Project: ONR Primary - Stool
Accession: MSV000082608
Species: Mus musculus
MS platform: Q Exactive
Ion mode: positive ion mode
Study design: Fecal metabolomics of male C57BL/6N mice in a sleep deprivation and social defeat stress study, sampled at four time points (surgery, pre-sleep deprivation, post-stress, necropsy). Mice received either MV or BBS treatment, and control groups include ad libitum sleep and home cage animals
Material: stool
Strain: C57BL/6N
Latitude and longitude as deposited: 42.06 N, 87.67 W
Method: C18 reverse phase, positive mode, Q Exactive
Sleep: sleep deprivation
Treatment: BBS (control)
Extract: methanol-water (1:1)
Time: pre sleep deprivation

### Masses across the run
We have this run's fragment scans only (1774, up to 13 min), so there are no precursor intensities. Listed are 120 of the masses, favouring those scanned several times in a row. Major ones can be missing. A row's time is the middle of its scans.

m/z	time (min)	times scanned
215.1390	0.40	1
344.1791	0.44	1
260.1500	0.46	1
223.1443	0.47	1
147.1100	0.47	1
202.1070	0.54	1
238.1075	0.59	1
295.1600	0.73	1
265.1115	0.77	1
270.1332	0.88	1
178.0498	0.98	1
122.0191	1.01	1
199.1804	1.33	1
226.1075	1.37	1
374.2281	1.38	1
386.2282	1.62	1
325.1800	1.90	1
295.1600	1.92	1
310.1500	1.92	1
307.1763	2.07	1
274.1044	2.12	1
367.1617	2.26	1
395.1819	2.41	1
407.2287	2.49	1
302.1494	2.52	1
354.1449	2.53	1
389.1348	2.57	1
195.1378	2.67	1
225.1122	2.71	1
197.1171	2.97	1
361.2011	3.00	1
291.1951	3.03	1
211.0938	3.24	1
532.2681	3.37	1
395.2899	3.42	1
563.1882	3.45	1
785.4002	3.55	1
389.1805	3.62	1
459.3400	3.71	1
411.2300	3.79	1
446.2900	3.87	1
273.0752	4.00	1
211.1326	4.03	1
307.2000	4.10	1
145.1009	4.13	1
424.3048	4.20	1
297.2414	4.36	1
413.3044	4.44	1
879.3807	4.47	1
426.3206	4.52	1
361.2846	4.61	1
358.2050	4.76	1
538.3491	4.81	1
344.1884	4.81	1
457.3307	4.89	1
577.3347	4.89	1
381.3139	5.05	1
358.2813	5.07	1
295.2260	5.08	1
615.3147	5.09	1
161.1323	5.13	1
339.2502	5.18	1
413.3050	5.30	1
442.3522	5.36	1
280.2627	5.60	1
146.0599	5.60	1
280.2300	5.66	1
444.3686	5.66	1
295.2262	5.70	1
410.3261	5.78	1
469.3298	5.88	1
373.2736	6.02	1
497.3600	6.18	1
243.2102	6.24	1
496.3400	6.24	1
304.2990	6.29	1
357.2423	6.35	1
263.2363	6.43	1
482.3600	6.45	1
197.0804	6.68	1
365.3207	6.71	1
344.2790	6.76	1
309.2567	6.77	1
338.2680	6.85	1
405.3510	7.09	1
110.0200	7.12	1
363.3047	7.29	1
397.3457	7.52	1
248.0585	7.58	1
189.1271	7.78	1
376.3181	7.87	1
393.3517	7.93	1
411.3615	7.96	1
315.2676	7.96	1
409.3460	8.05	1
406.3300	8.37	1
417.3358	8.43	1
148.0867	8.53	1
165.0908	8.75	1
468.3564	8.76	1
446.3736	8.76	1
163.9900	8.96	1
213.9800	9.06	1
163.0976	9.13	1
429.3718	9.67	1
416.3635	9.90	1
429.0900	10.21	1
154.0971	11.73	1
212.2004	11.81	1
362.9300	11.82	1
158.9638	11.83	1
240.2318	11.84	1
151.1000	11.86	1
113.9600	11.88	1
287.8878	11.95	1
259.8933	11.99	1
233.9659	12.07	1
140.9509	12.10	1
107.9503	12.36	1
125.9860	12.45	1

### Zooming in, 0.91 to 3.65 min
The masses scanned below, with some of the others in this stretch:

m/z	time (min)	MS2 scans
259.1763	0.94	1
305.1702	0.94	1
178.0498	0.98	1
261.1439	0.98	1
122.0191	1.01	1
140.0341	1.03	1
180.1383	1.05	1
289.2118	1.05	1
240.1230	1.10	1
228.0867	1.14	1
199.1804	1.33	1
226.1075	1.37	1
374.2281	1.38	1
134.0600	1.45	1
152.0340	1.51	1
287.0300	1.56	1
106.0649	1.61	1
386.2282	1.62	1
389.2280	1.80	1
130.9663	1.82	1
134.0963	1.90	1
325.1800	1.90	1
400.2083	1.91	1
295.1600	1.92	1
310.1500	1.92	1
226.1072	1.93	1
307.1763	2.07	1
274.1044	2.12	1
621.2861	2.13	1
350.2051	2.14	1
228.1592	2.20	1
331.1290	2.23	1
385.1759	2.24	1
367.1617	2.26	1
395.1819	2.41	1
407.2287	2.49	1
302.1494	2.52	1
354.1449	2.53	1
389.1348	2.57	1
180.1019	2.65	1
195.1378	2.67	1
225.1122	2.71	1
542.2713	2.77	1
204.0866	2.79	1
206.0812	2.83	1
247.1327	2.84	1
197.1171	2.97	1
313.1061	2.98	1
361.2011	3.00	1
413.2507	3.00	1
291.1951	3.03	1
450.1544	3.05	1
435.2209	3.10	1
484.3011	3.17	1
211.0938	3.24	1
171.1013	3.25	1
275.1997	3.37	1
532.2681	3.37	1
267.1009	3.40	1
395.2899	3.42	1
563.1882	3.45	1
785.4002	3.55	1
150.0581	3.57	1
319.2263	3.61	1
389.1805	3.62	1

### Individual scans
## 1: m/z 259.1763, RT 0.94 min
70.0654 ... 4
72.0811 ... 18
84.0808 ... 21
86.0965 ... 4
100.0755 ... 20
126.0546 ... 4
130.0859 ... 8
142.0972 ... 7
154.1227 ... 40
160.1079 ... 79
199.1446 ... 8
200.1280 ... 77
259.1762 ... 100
Ion C11H23N4O3+, likely [M+H]+ of C11H22N4O3; structure open. Class: Carboxylic acids and derivatives.
Fragment ions:
- 259.1762: C11H23N4O3+ precursor
- 200.1280: C10H18NO3+ loss of CH5N3
- 199.1446: C10H19N2O2+ loss of CH4N2O
- 160.1079: C6H14N3O2+ loss of C5H9NO
- 154.1227: C9H16NO+
- 142.0972: C6H12N3O+
- 130.0859: C6H12NO2+
- 126.0546: C6H8NO2+
- 100.0755: C5H10NO+
- 86.0965: C5H12N+
- 84.0808: C5H10N+
- 72.0811: C4H10N+
- 70.0654: C4H8N+
Structure candidates for C11H22N4O3 [M+H]+, most likely first:
- CC(C)C(NC(=O)CCCCNC(=N)N)C(=O)O (in silico) (0.19)
- other (0.81)

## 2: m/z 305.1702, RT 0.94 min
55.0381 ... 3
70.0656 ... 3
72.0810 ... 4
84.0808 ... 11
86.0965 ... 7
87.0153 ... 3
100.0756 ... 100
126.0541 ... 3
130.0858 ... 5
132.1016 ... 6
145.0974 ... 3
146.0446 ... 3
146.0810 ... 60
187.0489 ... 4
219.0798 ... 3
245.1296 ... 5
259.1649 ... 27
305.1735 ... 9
Ion C13H25N2O6+, likely [M+H]+ of C13H24N2O6; structure open. Class: Carboxylic acids and derivatives.
Fragment ions:
- 305.1735: C13H25N2O6+ precursor
- 259.1649: C12H23N2O4+ loss of CH2O2
- 146.0810: C6H12NO3+
- 132.1016: C6H14NO2+
- 130.0858: C6H12NO2+
- 100.0756: C5H10NO+
- 86.0965: C5H12N+
- 84.0808: C5H10N+
Structure candidates for C13H24N2O6 [M+H]+, most likely first:
- CCC(C)C(NC(=O)C(NC(C)C(=O)O)C(C)O)C(=O)O (in silico) (0.05)
- CCC(C)C(NC(=O)C(C)NC(C(=O)O)C(C)O)C(=O)O (in silico) (0.05)
- other (0.90)

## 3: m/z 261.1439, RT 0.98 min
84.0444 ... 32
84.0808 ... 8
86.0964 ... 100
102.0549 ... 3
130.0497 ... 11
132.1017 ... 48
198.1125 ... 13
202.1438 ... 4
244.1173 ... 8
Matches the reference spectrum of gamma-Glutamylleucine. Formula C11H20N2O5, ion [M+H]+, structure C(C(C)C)C(N=C(O)CCC(N)C(=O)O)C(=O)O. Stereochemistry is not determined.
Fragment ions:
- 244.1173: C11H18NO5+ loss of NH3
- 198.1125: C10H16NO3+ loss of CH5NO2
- 132.1017: C6H14NO2+
- 130.0497: C5H8NO3+
- 102.0549: C4H8NO2+
- 86.0964: C5H12N+
- 84.0444: C4H6NO+

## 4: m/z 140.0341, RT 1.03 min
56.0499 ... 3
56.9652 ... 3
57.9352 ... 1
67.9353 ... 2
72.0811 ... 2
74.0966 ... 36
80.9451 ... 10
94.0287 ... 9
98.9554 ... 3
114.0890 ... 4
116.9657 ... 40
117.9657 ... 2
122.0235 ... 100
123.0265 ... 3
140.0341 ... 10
Ion C6H6NO3+, likely [M+H]+ of C6H5NO3; structure open.
Fragment ions:
- 140.0341: C6H6NO3+ precursor
- 122.0235: C6H4NO2+ loss of H2O
- 94.0287: C5H4NO+ loss of CH2O2
Structure candidates for C6H5NO3 [M+H]+, most likely first:
- 2-hydroxy-2H-pyridine-5-carboxylic acid, O=C(O)C1=C=NC(O)C=C1 (0.06)
- 5-formyl-1H-pyrrole-2-carboxylic acid, O=Cc1ccc(C(=O)O)[nH]1 (0.05)
- other (0.89)

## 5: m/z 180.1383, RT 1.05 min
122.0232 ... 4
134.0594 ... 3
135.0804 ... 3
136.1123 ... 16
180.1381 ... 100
Composition C11H18NO+; not identified further.
Fragment ions:
- 180.1381: C11H18NO+ precursor
- 136.1123: C9H14N+ loss of C2H4O
- 135.0804: C9H11O+ loss of C2H7N

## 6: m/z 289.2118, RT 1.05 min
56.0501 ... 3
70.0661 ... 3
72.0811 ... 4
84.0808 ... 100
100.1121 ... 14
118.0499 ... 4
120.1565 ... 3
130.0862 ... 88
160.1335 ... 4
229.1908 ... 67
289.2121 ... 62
Ion C14H29N2O4+, likely [M+H]+ of C14H28N2O4; structure open. Class: Carboxylic acids and derivatives.
Fragment ions:
- 289.2121: C14H29N2O4+ precursor
- 229.1908: C12H25N2O2+ loss of C2H4O2
- 130.0862: C6H12NO2+
- 118.0499: C4H8NO3+
- 100.1121: C6H14N+
- 84.0808: C5H10N+
- 72.0811: C4H10N+

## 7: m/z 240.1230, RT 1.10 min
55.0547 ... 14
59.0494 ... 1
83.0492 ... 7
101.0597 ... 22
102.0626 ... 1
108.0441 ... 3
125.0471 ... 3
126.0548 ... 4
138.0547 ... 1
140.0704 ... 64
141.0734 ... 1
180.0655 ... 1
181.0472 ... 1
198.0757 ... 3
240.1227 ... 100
Composition C12H18NO4+; not identified further.
Fragment ions:
- 240.1227: C12H18NO4+ precursor
- 198.0757: C9H12NO4+ loss of C3H6
- 140.0704: C7H10NO2+
- 126.0548: C6H8NO2+
- 108.0441: C6H6NO+
- 101.0597: C5H9O2+
- 83.0492: C5H7O+
- 55.0547: C4H7+

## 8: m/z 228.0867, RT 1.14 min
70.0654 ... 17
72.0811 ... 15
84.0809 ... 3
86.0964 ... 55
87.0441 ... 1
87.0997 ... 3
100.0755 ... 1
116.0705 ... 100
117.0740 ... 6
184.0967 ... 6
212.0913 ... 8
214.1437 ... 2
Ion C10H14NO5+, likely [M+H]+ of C10H13NO5; structure open. Class: Carboxylic acids and derivatives.
Fragment ions:
- 184.0967: C9H14NO3+ loss of CO2
- 116.0705: C5H10NO2+
- 72.0811: C4H10N+
- 70.0654: C4H8N+

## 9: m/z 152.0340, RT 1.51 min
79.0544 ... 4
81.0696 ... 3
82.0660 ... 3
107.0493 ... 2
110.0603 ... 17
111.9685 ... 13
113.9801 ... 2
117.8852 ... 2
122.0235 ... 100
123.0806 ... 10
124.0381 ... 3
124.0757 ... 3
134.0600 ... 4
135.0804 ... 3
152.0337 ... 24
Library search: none. Formula candidates: C7H6NO3+, score 0.25. Mass differences fit CH2O to 122.0235.

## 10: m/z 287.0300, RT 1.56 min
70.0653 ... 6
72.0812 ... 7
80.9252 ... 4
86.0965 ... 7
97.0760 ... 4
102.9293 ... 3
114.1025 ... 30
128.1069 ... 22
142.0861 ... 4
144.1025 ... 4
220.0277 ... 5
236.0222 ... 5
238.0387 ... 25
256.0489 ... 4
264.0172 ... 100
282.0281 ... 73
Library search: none. Formula: undetermined. Low-mass fragments fit 86.0965 C5H12N+, 72.0812 C4H10N+, 70.0653 C4H8N+.

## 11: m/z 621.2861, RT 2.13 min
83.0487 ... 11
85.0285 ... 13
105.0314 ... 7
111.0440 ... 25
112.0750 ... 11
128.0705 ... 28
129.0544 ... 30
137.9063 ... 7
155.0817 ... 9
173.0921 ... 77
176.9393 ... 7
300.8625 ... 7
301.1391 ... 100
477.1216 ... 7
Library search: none. Formula candidates: C27H45N2O14+, score 0.76. Under C27H45N2O14+: assigned ions: 477.1216 C19H25O14+, 301.1391 C13H21N2O6+, 173.0921 C7H13N2O3+, 155.0817 C7H11N2O2+, 129.0544 C6H9O3+, 128.0705 C6H10NO2+, 112.0750 C6H10NO+, 111.0440 C6H7O2+, 85.0285 C4H5O2+, 83.0487 C5H7O+.

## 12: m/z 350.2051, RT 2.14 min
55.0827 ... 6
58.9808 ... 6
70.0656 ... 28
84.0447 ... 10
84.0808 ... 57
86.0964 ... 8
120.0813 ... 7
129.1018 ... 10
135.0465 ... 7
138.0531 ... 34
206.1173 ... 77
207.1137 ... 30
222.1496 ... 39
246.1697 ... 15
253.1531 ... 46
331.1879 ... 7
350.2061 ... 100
Ion C16H29N3NaO4+, likely [M+Na]+ of C16H29N3O4; structure open. Class: Carboxylic acids and derivatives. This scan alone may not settle the call.
Fragment ions:
- 350.2061: C16H29N3NaO4+ precursor
- 246.1697: C12H24NO4+
- 222.1496: C13H20NO2+
- 206.1173: C12H16NO2+
- 138.0531: C5H9NNaO2+
- 129.1018: C6H13N2O+
- 120.0813: C8H10N+
- 86.0964: C5H12N+
- 84.0808: C5H10N+
- 84.0447: C4H6NO+
- 70.0656: C4H8N+

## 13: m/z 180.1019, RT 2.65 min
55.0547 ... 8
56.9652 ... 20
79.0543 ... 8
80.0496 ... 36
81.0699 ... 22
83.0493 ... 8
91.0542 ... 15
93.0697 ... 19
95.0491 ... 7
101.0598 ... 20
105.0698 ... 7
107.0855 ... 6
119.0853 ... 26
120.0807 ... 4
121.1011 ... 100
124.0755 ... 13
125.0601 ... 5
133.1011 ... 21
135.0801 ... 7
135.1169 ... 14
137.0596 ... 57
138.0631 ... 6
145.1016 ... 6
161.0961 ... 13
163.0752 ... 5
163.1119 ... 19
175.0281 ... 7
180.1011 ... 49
Ion C10H14NO2+, likely [M+H]+ of C10H13NO2; structure open.
Fragment ions:
- 180.1011: C10H14NO2+ precursor
- 163.0752: C10H11O2+ loss of NH3
- 137.0596: C8H9O2+ loss of C2H5N
- 135.0801: C9H11O+ loss of CH3NO
- 125.0601: C7H9O2+ loss of C3H5N
- 124.0755: C7H10NO+ loss of C3H4O
- 121.1011: C9H13+ loss of CHNO2
- 120.0807: C8H10N+ loss of C2H4O2
- 119.0853: C9H11+ loss of CH3NO2
- 107.0855: C8H11+ loss of C2H3NO2
- 105.0698: C8H9+ loss of C2H5NO2
- 101.0598: C5H9O2+ loss of C5H5N
- 95.0491: C6H7O+ loss of C4H7NO
- 93.0697: C7H9+ loss of C3H5NO2
- 91.0542: C7H7+ loss of C3H7NO2
- 83.0493: C5H7O+ loss of C5H7NO
- 81.0699: C6H9+ loss of C4H5NO2
- 80.0496: C5H6N+
- 79.0543: C6H7+
- 55.0547: C4H7+
Structure candidates for C10H13NO2 [M+H]+, most likely first:
- N-Methylnorsalsolinol, CN1CCc2cc(O)c(O)cc2C1 (0.18)
- other (0.82)

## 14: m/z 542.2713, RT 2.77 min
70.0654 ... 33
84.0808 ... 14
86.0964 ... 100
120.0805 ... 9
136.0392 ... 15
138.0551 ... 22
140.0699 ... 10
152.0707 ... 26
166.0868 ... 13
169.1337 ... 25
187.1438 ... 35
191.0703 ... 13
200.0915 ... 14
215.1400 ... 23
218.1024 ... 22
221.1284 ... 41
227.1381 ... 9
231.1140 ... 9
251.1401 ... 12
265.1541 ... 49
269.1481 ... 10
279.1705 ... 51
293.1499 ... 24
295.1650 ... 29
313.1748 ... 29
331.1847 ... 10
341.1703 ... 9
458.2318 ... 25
Ion C25H40N3O10+, likely [M+H]+ of C25H39N3O10; structure open.
Fragment ions:
- 341.1703: C16H25N2O6+
- 331.1847: C15H27N2O6+
- 313.1748: C15H25N2O5+
- 295.1650: C15H23N2O4+
- 293.1499: C15H21N2O4+
- 279.1705: C15H23N2O3+
- 269.1481: C13H21N2O4+
- 265.1541: C14H21N2O3+
- 227.1381: C11H19N2O3+
- 221.1284: C12H17N2O2+
- 218.1024: C9H16NO5+
- 200.0915: C9H14NO4+
- 191.0703: C11H11O3+
- 187.1438: C9H19N2O2+
- 169.1337: C9H17N2O+
- 166.0868: C9H12NO2+
- 152.0707: C8H10NO2+
- 140.0699: C7H10NO2+
- 138.0551: C7H8NO2+
- 136.0392: C7H6NO2+
- 120.0805: C8H10N+
- 86.0964: C5H12N+
- 84.0808: C5H10N+
- 70.0654: C4H8N+
Structure candidates for C25H39N3O10 [M+H]+, most likely first:
- CC(C)CC(NC(=O)C(NCC(=O)C(O)C(O)C(O)CO)C(C)O)C(=O)NC(Cc1ccccc1)C(=O)O (in silico) (0.16)
- CCC(C)C(NC(=O)C(NCC(=O)C(O)C(O)C(O)CO)C(C)O)C(=O)NC(Cc1ccccc1)C(=O)O (in silico) (0.03)
- other (0.81)

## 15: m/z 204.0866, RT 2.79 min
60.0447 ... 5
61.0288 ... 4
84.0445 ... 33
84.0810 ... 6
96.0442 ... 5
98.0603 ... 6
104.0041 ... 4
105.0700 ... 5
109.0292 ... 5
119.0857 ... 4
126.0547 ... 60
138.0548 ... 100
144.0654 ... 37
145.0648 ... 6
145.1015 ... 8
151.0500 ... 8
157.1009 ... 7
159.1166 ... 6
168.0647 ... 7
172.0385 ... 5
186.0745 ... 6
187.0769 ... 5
Putatively N-acetylglucosamine (C8H15NO6, [M+H-H2O]+): CC(=O)NC1C(O)OC(CO)C(O)C1O. Class: Organic oxygen compounds > Organooxygen compounds.
Fragment ions:
- 168.0647: C8H10NO3+ loss of 2 H2O
- 144.0654: C6H10NO3+ loss of C2H4O2
- 138.0548: C7H8NO2+
- 126.0547: C6H8NO2+ loss of C2H6O3
- 109.0292: C6H5O2+
- 98.0603: C5H8NO+
- 96.0442: C5H6NO+
- 84.0445: C4H6NO+
- 61.0288: C2H5O2+
- 60.0447: C2H6NO+

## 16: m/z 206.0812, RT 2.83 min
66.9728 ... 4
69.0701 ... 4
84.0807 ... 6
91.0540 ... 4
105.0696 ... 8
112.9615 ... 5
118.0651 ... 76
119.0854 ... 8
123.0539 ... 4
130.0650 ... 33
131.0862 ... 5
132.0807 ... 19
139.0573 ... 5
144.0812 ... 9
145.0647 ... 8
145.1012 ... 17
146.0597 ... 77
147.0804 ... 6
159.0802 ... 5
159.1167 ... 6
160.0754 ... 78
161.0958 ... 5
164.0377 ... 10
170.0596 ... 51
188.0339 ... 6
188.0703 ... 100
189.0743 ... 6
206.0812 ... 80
[M+H]+, C11H11NO3, O=C(O)C(O)Cc1c[nH]c2ccccc12, Indolelactic acid [level 2].
Fragment ions:
- 206.0812: C11H12NO3+ precursor
- 188.0703: C11H10NO2+ loss of H2O
- 170.0596: C11H8NO+ loss of 2 H2O
- 160.0754: C10H10NO+ loss of CH2O2
- 146.0597: C9H8NO+ loss of C2H4O2
- 144.0812: C10H10N+ loss of CH2O3
- 132.0807: C9H10N+ (*Cc1c[nH]c2ccccc12)
- 130.0650: C9H8N+ indolylmethyl (quinolinium)
- 118.0651: C8H8N+ (*c1c[nH]c2ccccc12)

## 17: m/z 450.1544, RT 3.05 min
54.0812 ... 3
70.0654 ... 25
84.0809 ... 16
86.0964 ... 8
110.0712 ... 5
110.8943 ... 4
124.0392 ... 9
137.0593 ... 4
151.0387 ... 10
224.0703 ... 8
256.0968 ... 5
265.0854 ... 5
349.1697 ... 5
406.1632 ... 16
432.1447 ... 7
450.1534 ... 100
Formula C25H23NO7 ([M+H]+), rings plus double bonds: 15. No structure assigned.
Fragment ions:
- 450.1534: C25H24NO7+ precursor
- 432.1447: C25H22NO6+ loss of H2O
- 406.1632: C24H24NO5+ loss of CO2
- 265.0854: C17H13O3+
- 256.0968: C15H14NO3+
- 224.0703: C14H10NO2+
- 151.0387: C8H7O3+
- 137.0593: C8H9O2+
- 124.0392: C6H6NO2+
- 86.0964: C5H12N+
- 84.0809: C5H10N+
- 70.0654: C4H8N+

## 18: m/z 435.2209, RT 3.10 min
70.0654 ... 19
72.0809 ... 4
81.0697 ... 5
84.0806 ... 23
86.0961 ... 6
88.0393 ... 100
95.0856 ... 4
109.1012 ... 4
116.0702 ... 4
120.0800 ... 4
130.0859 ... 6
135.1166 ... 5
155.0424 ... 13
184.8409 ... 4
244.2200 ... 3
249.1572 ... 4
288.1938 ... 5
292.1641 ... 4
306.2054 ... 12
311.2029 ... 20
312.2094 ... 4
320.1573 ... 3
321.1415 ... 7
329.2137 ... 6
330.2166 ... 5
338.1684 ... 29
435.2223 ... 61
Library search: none. Formula: undetermined. Low-mass fragments fit 135.1166 C10H15+, 130.0859 C6H12NO2+, 88.0393 C3H6NO2+, 86.0961 C5H12N+, 84.0806 C5H10N+, 70.0654 C4H8N+. Often a marker: 84.0806 (lysine or pipecolate immonium), 70.0654 (proline immonium); isomers are possible.

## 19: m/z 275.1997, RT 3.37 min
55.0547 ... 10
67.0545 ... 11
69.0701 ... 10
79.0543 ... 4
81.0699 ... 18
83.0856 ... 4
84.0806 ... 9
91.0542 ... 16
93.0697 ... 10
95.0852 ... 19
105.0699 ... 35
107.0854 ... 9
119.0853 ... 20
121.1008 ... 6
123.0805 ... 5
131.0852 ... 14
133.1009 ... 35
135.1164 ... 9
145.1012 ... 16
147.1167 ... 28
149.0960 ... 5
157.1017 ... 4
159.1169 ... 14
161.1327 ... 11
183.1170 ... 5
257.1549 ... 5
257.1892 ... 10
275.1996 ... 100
[M+H-H2O]+ of FA 18:4;O, C18H28O3; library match, given at the level the spectrum supports.
Fragment ions:
- 275.1996: C18H27O2+ precursor
- 257.1892: C18H25O+ loss of H2O
- 161.1327: C12H17+
- 159.1169: C12H15+
- 157.1017: C12H13+
- 149.0960: C10H13O+
- 147.1167: C11H15+
- 145.1012: C11H13+
- 135.1164: C10H15+
- 133.1009: C10H13+
- 131.0852: C10H11+
- 123.0805: C8H11O+
- 121.1008: C9H13+
- 119.0853: C9H11+
- 107.0854: C8H11+
- 105.0699: C8H9+
- 95.0852: C7H11+
- 93.0697: C7H9+
- 91.0542: C7H7+
- 83.0856: C6H11+
- 81.0699: C6H9+
- 79.0543: C6H7+
- 69.0701: C5H9+
- 67.0545: C5H7+
- 55.0547: C4H7+

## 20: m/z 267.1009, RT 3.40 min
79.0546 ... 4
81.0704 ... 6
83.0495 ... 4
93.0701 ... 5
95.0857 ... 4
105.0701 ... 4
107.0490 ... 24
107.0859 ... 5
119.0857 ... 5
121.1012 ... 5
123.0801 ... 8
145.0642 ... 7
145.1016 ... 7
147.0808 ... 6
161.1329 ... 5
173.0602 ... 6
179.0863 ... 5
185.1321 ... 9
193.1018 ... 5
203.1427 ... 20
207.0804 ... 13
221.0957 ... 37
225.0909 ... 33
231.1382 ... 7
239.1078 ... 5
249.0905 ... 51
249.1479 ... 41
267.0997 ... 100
Composition C17H15O3+; not identified further.
Fragment ions:
- 267.0997: C17H15O3+ precursor
- 249.0905: C17H13O2+ loss of H2O
- 225.0909: C15H13O2+ loss of C2H2O
- 221.0957: C16H13O+ loss of CH2O2
- 207.0804: C15H11O+ loss of C2H4O2
- 193.1018: C15H13+ loss of C2H2O3
- 179.0863: C14H11+ loss of C3H4O3
- 173.0602: C11H9O2+ loss of C6H6O
- 147.0808: C10H11O+
- 145.0642: C10H9O+
- 119.0857: C9H11+
- 107.0490: C7H7O+
- 105.0701: C8H9+
- 93.0701: C7H9+
- 83.0495: C5H7O+
- 81.0704: C6H9+
- 79.0546: C6H7+

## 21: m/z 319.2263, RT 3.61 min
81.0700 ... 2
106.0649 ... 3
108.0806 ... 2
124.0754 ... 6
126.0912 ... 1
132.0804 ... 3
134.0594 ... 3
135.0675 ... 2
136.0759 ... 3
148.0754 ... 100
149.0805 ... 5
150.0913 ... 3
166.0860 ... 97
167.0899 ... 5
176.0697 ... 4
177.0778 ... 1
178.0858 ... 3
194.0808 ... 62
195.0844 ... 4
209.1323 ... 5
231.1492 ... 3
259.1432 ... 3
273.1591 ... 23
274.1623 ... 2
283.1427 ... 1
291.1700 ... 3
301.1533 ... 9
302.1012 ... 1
Composition C20H31O3+; not identified further. This scan alone may not settle the call. Much of the strong signal is not assigned to this ion.

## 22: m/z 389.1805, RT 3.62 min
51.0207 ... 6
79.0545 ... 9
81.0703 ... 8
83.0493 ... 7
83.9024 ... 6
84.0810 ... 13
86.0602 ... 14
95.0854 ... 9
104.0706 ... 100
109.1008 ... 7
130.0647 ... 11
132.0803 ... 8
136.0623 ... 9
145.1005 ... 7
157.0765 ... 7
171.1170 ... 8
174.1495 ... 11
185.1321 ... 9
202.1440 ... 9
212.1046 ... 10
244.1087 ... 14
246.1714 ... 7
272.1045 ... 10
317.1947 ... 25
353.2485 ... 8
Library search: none. Formula: undetermined. Low-mass fragments fit 171.1170 C13H15+, 157.0765 C10H9N2+, 145.1005 C11H13+, 132.0803 C9H10N+, 130.0647 C9H8N+, 109.1008 C8H13+, 104.0706 C4H10NO2+, 95.0854 C7H11+, 86.0602 C4H8NO+, 84.0810 C5H10N+, 83.0493 C5H7O+, 81.0703 C6H9+, 79.0545 C6H7+.

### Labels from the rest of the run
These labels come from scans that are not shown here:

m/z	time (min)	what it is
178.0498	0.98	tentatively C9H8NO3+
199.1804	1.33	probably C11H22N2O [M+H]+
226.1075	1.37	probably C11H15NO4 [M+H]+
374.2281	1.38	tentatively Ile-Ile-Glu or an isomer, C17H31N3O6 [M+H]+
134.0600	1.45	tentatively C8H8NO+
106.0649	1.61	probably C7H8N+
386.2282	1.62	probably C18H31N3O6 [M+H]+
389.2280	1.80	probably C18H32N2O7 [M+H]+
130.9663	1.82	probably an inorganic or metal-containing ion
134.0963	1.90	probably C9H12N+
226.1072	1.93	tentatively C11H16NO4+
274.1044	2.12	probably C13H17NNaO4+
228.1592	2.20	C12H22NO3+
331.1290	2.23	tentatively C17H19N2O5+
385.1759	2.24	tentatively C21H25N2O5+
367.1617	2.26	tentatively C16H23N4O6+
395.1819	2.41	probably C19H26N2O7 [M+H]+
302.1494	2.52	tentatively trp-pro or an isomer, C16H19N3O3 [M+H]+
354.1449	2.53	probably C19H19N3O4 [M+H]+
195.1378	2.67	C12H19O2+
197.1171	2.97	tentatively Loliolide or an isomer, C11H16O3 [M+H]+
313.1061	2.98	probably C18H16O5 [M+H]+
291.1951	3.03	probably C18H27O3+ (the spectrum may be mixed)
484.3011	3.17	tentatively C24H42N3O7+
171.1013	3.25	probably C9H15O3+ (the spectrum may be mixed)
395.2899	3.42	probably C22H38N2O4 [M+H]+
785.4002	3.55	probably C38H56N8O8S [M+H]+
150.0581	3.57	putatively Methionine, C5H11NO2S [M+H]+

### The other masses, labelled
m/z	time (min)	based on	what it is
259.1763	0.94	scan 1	probably C11H22N4O3 [M+H]+
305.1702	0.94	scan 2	probably C13H24N2O6 [M+H]+
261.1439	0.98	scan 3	putatively gamma-Glutamylleucine or an isomer, C11H20N2O5 [M+H]+
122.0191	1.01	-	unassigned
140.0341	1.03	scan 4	probably C6H5NO3 [M+H]+
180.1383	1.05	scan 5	C11H18NO+
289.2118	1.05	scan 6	probably C14H28N2O4 [M+H]+
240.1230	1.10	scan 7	C12H18NO4+
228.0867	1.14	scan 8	probably C10H13NO5 [M+H]+
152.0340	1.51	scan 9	unassigned
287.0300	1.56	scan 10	unassigned
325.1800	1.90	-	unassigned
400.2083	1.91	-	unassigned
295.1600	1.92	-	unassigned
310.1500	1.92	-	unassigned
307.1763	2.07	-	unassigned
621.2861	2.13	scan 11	unassigned
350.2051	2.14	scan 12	probably C16H29N3O4 [M+Na]+
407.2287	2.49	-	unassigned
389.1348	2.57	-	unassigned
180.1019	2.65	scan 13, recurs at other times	probably C10H13NO2 [M+H]+ (perhaps background, or a peak's tail)
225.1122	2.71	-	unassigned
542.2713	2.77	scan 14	probably C25H39N3O10 [M+H]+
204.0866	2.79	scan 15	putatively N-acetylglucosamine, C8H15NO6 [M+H-H2O]+
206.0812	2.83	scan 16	putatively Indolelactic acid, C11H11NO3 [M+H]+
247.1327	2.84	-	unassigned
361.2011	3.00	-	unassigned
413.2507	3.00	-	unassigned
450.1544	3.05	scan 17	probably C25H23NO7 [M+H]+
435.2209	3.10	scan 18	unassigned
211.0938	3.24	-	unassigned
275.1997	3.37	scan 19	putatively FA 18:4;O, C18H28O3 [M+H-H2O]+
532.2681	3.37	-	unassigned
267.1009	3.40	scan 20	C17H15O3+
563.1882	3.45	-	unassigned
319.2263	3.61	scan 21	probably C20H31O3+ (the spectrum may be mixed)
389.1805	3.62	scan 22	unassigned